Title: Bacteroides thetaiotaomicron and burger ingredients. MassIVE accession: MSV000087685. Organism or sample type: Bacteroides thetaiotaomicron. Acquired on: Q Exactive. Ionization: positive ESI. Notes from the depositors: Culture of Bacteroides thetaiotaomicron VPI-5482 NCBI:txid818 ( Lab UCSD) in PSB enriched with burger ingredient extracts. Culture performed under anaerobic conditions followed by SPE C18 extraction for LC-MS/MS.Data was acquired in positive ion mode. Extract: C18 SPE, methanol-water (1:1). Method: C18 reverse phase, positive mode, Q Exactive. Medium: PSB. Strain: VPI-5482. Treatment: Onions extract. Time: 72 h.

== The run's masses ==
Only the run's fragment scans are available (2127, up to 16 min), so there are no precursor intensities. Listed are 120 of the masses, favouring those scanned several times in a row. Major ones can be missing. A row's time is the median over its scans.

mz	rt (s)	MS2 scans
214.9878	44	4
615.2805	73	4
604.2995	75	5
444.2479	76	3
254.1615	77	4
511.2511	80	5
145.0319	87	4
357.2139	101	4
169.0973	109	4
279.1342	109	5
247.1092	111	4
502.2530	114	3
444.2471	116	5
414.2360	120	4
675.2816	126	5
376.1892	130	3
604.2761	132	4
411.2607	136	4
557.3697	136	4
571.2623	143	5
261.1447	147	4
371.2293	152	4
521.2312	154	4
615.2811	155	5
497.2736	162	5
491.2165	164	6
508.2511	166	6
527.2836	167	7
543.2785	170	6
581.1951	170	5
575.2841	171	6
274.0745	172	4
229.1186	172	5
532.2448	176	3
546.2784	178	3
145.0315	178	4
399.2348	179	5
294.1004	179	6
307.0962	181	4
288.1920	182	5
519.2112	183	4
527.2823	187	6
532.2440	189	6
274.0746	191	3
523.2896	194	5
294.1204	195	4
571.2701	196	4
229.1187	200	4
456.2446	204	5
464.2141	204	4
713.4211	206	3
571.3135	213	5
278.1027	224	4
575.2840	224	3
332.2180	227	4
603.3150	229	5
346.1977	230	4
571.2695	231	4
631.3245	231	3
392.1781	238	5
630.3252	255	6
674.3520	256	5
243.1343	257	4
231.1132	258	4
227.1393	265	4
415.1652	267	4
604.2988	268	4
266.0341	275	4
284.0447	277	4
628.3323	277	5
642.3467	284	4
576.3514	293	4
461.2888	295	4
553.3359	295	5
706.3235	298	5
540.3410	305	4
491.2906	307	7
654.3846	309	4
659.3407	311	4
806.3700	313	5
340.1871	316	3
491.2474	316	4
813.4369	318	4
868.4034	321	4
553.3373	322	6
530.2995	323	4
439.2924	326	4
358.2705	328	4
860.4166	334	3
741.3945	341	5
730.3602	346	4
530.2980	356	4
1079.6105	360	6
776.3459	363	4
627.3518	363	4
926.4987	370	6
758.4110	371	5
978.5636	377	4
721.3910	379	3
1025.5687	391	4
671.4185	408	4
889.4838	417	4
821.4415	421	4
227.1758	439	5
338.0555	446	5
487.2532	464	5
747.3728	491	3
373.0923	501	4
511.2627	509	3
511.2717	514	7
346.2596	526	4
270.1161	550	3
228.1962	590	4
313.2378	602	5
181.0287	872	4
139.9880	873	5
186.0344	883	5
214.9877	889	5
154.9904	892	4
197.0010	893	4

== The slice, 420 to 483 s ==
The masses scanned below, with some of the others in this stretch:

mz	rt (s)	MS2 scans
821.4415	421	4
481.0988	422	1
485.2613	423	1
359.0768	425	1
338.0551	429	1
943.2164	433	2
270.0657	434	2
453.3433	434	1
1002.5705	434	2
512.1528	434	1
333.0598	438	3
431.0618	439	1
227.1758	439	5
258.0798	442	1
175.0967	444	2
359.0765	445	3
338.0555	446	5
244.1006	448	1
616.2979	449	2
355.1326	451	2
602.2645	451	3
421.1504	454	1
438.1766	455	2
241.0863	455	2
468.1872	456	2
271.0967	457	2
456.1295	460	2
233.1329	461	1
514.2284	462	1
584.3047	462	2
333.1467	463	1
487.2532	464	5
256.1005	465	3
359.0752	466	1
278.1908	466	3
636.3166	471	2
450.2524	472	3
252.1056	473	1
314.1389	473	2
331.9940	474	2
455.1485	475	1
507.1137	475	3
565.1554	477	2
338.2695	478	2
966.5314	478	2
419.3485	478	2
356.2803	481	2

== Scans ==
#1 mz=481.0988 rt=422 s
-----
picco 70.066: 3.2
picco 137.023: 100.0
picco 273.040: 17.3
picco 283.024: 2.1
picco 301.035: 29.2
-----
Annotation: C21H21O13+; most likely C21H20O13 as [M+H]+. No structure assigned.
Peak assignments:
  137.023: C7H5O3+
  273.040: C14H9O6+
  301.035: C15H9O7+

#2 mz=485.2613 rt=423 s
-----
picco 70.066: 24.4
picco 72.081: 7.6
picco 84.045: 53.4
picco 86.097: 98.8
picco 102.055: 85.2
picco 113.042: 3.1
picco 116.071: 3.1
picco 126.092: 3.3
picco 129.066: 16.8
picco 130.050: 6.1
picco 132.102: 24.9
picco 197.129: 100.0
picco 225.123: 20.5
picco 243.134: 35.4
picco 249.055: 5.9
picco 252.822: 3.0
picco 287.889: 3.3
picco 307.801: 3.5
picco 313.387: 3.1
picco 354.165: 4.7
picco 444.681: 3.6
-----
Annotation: C22H37N4O8+; most likely C22H36N4O8 as [M+H]+. No structure assigned.
Peak assignments:
  70.066: C4H8N+
  72.081: C4H10N+
  84.045: C4H6NO+
  86.097: C5H12N+
  102.055: C4H8NO2+
  129.066: C5H9N2O2+
  130.050: C5H8NO3+
  132.102: C6H14NO2+
  197.129: C10H17N2O2+
  225.123: C11H17N2O3+
  243.134: C11H19N2O4+
  249.055: C16H9O3+

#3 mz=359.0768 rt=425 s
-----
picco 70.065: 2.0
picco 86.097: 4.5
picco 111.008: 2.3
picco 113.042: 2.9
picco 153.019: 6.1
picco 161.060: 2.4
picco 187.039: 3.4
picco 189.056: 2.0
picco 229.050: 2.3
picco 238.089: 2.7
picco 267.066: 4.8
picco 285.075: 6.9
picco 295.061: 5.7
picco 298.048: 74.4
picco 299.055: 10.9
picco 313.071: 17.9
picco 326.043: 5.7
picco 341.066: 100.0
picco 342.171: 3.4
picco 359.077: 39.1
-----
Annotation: C18H15O8+; most likely C18H14O8 as [M+H]+. No structure assigned.
Peak assignments:
  153.019: C7H5O4+
  267.066: C16H11O4+ (loss of C2H4O4)
  295.061: C17H11O5+ (loss of CH2O2 + H2O)
  298.048: C16H10O6+•
  299.055: C16H11O6+ (loss of C2H4O2)
  313.071: C17H13O6+ (loss of CH2O2)
  341.066: C18H13O7+ (loss of H2O)
  359.077: C18H15O8+ (precursor)

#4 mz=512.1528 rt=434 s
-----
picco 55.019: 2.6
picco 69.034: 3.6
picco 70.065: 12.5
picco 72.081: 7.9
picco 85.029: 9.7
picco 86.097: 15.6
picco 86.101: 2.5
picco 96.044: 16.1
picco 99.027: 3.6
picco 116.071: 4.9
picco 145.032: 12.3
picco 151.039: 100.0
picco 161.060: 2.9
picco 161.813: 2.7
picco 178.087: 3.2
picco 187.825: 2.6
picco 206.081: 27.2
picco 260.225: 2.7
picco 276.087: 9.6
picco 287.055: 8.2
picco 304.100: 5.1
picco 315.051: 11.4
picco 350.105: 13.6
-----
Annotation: By mass alone: 96.044 C5H6NO+, 86.097 C5H12N+, 85.029 C4H5O2+, 72.081 C4H10N+, 70.065 C4H8N+. Commonly read as 86.097 (leucine or isoleucine immonium), though other structures fit. Candidate ion formulas, none certain: C22H30N3O7S2+, score 0.21.

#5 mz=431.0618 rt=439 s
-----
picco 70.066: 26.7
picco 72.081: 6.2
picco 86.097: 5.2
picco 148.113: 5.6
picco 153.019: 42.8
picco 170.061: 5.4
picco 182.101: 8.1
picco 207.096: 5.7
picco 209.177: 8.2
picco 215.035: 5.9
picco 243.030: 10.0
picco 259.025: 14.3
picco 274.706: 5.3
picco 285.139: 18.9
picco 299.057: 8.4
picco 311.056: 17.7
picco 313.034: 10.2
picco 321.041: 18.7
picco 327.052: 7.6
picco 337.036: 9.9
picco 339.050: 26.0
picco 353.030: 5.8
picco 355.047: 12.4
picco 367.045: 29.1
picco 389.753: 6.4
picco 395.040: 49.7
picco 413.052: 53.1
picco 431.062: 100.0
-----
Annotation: Best formula C12H20N2O11P2 as [M+H]+; not identified further.
Peak assignments:
  70.066: C4H8N+
  72.081: C4H10N+
  86.097: C5H12N+
  148.113: C10H14N+
  153.019: C7H5O4+
  170.061: C11H8NO+
  215.035: C4H13N2O4P2+
  243.030: C5H13N2O5P2+
  259.025: C5H13N2O6P2+
  299.057: C8H17N2O6P2+
  311.056: C9H17N2O6P2+
  313.034: C8H15N2O7P2+
  321.041: C10H15N2O6P2+
  327.052: C9H17N2O7P2+
  337.036: C10H15N2O7P2+ (loss of C2H6O4)
  339.050: C10H17N2O7P2+ (loss of C2H4O4)
  353.030: C10H15N2O8P2+ (loss of C2H6O3)
  355.047: C10H17N2O8P2+ (loss of C2H4O3)
  367.045: C11H17N2O8P2+ (loss of CH2O2 + H2O)
  395.040: C12H17N2O9P2+ (loss of 2 H2O)
  413.052: C12H19N2O10P2+ (loss of H2O)
  431.062: C12H21N2O11P2+ (precursor)

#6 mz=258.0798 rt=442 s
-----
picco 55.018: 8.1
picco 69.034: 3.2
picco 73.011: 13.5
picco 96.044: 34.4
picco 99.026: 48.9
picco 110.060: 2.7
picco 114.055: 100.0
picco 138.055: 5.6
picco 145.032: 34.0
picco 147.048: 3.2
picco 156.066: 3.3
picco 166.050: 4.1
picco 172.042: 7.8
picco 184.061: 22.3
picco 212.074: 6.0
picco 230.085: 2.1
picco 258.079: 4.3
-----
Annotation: Best ion formula, uncertain: C11H16NO4S+.
Peak assignments:
  55.018: C3H3O+
  73.011: C3H5S+
  96.044: C5H6NO+
  99.026: C5H7S+
  114.055: C5H8NO2+
  138.055: C7H8NO2+
  145.032: C6H9O2S+
  166.050: C8H8NO3+ (loss of C3H8OS)
  172.042: C7H10NO2S+ (loss of C4H6O2)
  184.061: C8H10NO4+ (loss of C3H6S)
  212.074: C10H14NO2S+ (loss of CH2O2)
  258.079: C11H16NO4S+ (precursor)

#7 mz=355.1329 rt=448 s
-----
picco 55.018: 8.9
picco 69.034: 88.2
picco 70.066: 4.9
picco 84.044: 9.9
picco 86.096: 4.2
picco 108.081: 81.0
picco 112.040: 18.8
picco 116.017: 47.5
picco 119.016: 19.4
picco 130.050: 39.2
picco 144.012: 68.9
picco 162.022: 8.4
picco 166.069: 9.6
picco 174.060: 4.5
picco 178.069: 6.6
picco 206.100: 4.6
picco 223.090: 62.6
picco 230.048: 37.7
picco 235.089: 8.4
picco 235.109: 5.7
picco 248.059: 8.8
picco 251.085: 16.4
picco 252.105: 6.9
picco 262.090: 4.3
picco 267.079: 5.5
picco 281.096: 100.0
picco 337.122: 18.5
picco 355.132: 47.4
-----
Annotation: C16H23N2O5S+; most likely C16H22N2O5S as [M+H]+. No structure assigned.
Peak assignments:
  55.018: C3H3O+
  69.034: C4H5O+
  70.066: C4H8N+
  84.044: C4H6NO+
  86.096: C5H12N+
  108.081: C7H10N+
  112.040: C5H6NO2+
  116.017: C4H6NOS+
  119.016: C4H7O2S+
  130.050: C5H8NO3+
  144.012: C5H6NO2S+
  162.022: C5H8NO3S+
  166.069: C9H12NS+
  178.069: C10H12NS+
  206.100: C12H16NS+
  223.090: C11H15N2OS+
  230.048: C9H12NO4S+
  235.089: C12H15N2OS+
  248.059: C9H14NO5S+
  251.085: C12H15N2O2S+
  252.105: C13H18NO2S+
  262.090: C14H16NO2S+ (loss of C2H7NO3)
  267.079: C12H15N2O3S+ (loss of C4H8O2)
  281.096: C13H17N2O3S+ (loss of C3H6O2)
  337.122: C16H21N2O4S+ (loss of H2O)
  355.132: C16H23N2O5S+ (precursor)

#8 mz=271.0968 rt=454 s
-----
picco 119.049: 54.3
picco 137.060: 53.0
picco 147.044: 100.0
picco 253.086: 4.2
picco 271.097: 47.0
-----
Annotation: The ion is C16H15O4+.
Peak assignments:
  119.049: C8H7O+
  137.060: C8H9O2+
  147.044: C9H7O2+
  253.086: C16H13O3+ (loss of H2O)
  271.097: C16H15O4+ (precursor)

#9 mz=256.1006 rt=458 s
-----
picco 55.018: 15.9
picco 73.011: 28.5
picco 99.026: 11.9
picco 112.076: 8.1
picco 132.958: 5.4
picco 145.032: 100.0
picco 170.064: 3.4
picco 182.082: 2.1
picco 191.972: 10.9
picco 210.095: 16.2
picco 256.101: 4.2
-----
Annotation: Best formula C12H17NO3S as [M+H]+; not identified further.
Peak assignments:
  55.018: C3H3O+
  73.011: C3H5S+
  99.026: C5H7S+
  112.076: C6H10NO+
  145.032: C6H9O2S+
  210.095: C11H16NOS+ (loss of CH2O2)
  256.101: C12H18NO3S+ (precursor)

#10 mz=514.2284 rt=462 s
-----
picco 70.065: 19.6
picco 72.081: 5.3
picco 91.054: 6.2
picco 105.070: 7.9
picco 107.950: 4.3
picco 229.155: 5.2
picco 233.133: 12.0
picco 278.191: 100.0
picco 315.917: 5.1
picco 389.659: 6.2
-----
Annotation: Candidate ion formulas, none certain: C24H36NO11+, score 0.80. Assuming C24H36NO11+: assigned ions: 278.191 C20H24N+, 233.133 C18H17+, 105.070 C8H9+, 91.054 C7H7+.

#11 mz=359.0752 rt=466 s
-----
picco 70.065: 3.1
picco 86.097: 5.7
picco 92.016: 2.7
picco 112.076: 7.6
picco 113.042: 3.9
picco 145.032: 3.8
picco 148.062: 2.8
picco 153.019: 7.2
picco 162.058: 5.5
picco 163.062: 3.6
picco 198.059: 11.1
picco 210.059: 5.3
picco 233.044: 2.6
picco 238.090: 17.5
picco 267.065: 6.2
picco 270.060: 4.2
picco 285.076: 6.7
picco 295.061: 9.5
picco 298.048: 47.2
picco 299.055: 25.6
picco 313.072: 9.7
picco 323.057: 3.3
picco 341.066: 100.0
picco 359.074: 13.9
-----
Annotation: C18H15O8+; most likely C18H14O8 as [M+H]+. No structure assigned.
Peak assignments:
  153.019: C7H5O4+
  267.065: C16H11O4+ (loss of C2H4O4)
  285.076: C16H13O5+ (loss of C2H2O3)
  295.061: C17H11O5+ (loss of CH2O2 + H2O)
  298.048: C16H10O6+•
  299.055: C16H11O6+ (loss of C2H4O2)
  341.066: C18H13O7+ (loss of H2O)
  359.074: C18H15O8+ (precursor)

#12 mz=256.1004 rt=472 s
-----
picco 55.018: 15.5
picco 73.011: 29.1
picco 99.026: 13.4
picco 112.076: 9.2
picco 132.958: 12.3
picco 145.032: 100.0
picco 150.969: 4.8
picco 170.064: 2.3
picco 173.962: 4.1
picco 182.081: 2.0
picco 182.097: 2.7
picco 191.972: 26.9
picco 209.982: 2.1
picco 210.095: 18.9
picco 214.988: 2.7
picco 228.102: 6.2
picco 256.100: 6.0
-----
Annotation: Mass differences fit CH2O2 to 210.095. Candidate ion formulas, none certain: C12H18NO3S+, score 0.73. The first would be C12H17NO3S as [M+H]+. Assuming C12H18NO3S+: assigned product ions: 210.095 C11H16NOS+, 145.032 C6H9O2S+, 112.076 C6H10NO+, 99.026 C5H7S+, 73.011 C3H5S+, 55.018 C3H3O+.

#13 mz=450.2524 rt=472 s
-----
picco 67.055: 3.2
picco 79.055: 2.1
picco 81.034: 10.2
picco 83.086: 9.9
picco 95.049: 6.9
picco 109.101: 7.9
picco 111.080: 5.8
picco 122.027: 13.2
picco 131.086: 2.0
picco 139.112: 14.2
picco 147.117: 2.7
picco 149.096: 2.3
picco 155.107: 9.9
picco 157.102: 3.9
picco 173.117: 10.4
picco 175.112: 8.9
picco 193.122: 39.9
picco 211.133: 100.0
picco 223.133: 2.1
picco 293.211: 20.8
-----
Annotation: C21H40NO7S+; most likely C21H39NO7S as [M+H]+. No structure assigned.
Peak assignments:
  81.034: C5H5O+
  83.086: C6H11+
  95.049: C6H7O+
  109.101: C8H13+
  111.080: C7H11O+
  122.027: C3H8NO2S+
  139.112: C9H15O+
  155.107: C9H15O2+
  173.117: C9H17O3+
  175.112: C12H15O+
  193.122: C12H17O2+
  211.133: C12H19O3+
  293.211: C18H29O3+

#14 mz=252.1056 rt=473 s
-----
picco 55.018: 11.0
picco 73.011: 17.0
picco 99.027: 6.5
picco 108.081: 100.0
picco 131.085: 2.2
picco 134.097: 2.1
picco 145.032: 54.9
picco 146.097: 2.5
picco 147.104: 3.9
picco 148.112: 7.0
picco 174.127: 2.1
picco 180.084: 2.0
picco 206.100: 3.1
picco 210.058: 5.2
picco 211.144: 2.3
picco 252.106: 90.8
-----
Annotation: The ion is C13H18NO2S+.
Peak assignments:
  55.018: C3H3O+
  73.011: C3H5S+
  99.027: C5H7S+
  108.081: C7H10N+
  145.032: C6H9O2S+
  148.112: C10H14N+
  210.058: C10H12NO2S+ (loss of C3H6)
  252.106: C13H18NO2S+ (precursor)

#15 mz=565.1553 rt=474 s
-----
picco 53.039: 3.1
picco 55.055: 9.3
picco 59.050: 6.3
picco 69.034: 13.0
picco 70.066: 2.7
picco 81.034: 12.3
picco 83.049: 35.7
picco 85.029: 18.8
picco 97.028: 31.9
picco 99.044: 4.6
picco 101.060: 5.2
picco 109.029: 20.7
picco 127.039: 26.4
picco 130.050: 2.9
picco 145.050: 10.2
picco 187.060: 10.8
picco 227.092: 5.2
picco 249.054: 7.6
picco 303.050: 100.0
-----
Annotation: The ion is C26H29O14+.
Peak assignments:
  55.055: C4H7+
  59.050: C3H7O+
  69.034: C4H5O+
  81.034: C5H5O+
  83.049: C5H7O+
  85.029: C4H5O2+
  97.028: C5H5O2+
  99.044: C5H7O2+
  101.060: C5H9O2+
  109.029: C6H5O2+
  127.039: C6H7O3+
  145.050: C6H9O4+
  187.060: C8H11O5+
  227.092: C11H15O5+
  303.050: C15H11O7+

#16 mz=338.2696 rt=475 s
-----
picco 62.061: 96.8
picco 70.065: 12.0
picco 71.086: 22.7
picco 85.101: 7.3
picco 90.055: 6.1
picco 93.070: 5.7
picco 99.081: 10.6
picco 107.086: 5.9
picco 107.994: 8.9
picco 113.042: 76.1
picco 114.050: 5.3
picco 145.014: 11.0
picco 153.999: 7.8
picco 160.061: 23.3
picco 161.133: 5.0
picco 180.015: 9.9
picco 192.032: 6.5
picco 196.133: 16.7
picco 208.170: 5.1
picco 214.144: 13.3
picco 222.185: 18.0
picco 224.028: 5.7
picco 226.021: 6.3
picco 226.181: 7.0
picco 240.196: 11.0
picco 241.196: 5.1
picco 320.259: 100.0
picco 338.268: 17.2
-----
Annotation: Tentatively the lipid NAE 18:3;O (C20H35NO3, [M+H]+).
Peak assignments:
  62.061: C2H8NO+
  70.065: C4H8N+
  71.086: C5H11+
  85.101: C6H13+
  90.055: C3H8NO2+
  93.070: C7H9+
  99.081: C6H11O+
  107.086: C8H11+
  161.133: C12H17+
  196.133: C11H18NO2+
  208.170: C13H22NO+
  214.144: C11H20NO3+
  222.185: C14H24NO+
  226.181: C13H24NO2+
  240.196: C14H26NO2+ (loss of C6H10O)
  320.259: C20H34NO2+ (loss of H2O)
  338.268: C20H36NO3+ (precursor)

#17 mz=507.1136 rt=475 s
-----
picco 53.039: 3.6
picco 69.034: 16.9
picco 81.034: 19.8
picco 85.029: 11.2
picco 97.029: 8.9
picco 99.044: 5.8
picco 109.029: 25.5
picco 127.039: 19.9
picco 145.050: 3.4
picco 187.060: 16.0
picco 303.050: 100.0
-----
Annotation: Putatively Quercetin-3-O-glucosyl-6''-acetate (C23H22O13, [M+H]+): CC(=O)OCC1OC(Oc2c(-c3ccc(O)c(O)c3)oc3cc(O)cc(O)c3c2=O)C(O)C(O)C1O Stereochemistry is not determined.
Peak assignments:
  53.039: C4H5+
  69.034: C4H5O+
  81.034: C5H5O+
  85.029: C4H5O2+
  97.029: C5H5O2+
  99.044: C5H7O2+
  109.029: C6H5O2+
  127.039: C6H7O3+
  145.050: C6H9O4+
  187.060: C8H11O5+
  303.050: C15H11O7+

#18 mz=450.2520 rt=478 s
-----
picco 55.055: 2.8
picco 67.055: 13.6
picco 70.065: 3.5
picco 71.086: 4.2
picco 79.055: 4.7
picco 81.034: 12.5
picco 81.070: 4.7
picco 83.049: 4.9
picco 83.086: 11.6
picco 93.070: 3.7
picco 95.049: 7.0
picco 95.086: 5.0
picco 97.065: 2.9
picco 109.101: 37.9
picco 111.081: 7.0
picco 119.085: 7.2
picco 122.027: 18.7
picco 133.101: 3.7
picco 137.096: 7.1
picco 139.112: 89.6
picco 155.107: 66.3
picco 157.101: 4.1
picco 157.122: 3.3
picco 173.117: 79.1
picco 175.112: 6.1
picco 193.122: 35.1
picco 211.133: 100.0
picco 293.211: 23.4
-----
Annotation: C21H40NO7S+; most likely C21H39NO7S as [M+H]+. No structure assigned.
Peak assignments:
  67.055: C5H7+
  71.086: C5H11+
  79.055: C6H7+
  81.034: C5H5O+
  81.070: C6H9+
  83.049: C5H7O+
  83.086: C6H11+
  95.049: C6H7O+
  95.086: C7H11+
  109.101: C8H13+
  111.081: C7H11O+
  119.085: C9H11+
  122.027: C3H8NO2S+
  137.096: C9H13O+
  139.112: C9H15O+
  155.107: C9H15O2+
  157.101: C12H13+
  173.117: C9H17O3+
  175.112: C12H15O+
  193.122: C12H17O2+
  211.133: C12H19O3+
  293.211: C18H29O3+

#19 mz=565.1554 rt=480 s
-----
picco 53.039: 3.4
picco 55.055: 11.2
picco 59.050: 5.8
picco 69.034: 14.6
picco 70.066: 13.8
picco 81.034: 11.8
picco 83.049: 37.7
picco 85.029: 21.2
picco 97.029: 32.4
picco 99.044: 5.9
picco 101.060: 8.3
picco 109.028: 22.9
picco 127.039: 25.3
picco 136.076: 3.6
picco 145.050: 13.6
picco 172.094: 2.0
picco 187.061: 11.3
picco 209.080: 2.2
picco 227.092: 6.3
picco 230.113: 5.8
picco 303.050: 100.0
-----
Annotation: By mass alone: 145.050 C6H9O4+, 127.039 C6H7O3+, 109.028 C6H5O2+, 101.060 C5H9O2+, 99.044 C5H7O2+, 97.029 C5H5O2+, 85.029 C4H5O2+, 83.049 C5H7O+, 81.034 C5H5O+, 70.066 C4H8N+, 69.034 C4H5O+, 59.050 C3H7O+, 55.055 C4H7+.

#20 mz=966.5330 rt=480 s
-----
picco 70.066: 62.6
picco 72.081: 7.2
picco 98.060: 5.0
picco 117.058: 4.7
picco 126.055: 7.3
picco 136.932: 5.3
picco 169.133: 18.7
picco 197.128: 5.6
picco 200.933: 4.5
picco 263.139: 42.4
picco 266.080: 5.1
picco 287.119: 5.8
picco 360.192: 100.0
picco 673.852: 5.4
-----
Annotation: C48H72N9O12+; most likely C48H71N9O12 as [M+H]+. No structure assigned.
Peak assignments:
  70.066: C4H8N+
  72.081: C4H10N+
  98.060: C5H8NO+
  126.055: C6H8NO2+
  169.133: C9H17N2O+
  197.128: C10H17N2O2+
  263.139: C14H19N2O3+
  360.192: C19H26N3O4+

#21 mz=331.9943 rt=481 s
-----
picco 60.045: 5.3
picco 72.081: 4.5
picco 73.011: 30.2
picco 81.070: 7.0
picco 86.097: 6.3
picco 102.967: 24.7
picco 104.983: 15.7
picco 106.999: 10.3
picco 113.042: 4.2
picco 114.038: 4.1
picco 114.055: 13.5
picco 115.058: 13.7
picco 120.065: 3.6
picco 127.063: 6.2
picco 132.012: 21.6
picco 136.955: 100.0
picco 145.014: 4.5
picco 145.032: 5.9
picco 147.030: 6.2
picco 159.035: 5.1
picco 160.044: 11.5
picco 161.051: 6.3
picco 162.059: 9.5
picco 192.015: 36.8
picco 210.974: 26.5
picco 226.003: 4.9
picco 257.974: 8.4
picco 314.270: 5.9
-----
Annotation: By mass alone: 114.055 C5H8NO2+, 86.097 C5H12N+, 81.070 C6H9+, 60.045 C2H6NO+.

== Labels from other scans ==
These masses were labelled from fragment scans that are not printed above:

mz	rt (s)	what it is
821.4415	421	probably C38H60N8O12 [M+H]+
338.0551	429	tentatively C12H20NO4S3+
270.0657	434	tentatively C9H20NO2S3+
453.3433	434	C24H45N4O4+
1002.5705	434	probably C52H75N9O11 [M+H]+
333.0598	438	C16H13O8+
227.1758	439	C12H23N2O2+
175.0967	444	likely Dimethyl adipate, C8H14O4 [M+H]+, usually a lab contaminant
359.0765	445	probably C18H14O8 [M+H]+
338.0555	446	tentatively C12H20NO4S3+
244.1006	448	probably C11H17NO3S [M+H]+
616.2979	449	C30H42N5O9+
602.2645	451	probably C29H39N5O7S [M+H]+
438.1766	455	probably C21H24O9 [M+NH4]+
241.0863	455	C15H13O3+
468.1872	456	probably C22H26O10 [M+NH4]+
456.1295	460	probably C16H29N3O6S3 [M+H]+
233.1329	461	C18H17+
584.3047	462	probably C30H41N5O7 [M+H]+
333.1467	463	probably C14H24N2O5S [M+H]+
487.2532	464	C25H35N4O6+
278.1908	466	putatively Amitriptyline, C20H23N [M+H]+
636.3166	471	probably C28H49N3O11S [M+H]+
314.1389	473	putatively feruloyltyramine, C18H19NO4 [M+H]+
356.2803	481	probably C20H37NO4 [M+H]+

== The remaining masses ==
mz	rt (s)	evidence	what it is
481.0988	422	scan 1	probably C21H20O13 [M+H]+
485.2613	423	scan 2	probably C22H36N4O8 [M+H]+
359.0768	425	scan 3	probably C18H14O8 [M+H]+
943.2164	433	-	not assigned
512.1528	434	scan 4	not assigned
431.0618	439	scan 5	probably C12H20N2O11P2 [M+H]+
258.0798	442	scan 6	tentatively C11H16NO4S+
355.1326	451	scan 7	probably C16H22N2O5S [M+H]+
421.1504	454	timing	probably [M+H]+ of the molecule that gives 438.1766 (C21H24O9)
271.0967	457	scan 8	C16H15O4+
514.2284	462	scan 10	not assigned
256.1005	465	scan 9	probably C12H17NO3S [M+H]+
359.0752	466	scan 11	probably C18H14O8 [M+H]+
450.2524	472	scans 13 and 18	probably C21H39NO7S [M+H]+
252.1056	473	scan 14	C13H18NO2S+
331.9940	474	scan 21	not assigned
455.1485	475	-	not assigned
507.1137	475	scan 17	putatively Quercetin-3-O-glucosyl-6''-acetate or an isomer, C23H22O13 [M+H]+
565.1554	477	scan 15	C26H29O14+
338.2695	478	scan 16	tentatively NAE 18:3;O, C20H35NO3 [M+H]+
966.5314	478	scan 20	probably C48H71N9O12 [M+H]+
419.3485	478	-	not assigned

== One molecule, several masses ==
- At 455 s, 2 masses probably come from one molecule, C21H24O9: 438.1766 [M+NH4]+ and 421.1504 [M+H]+.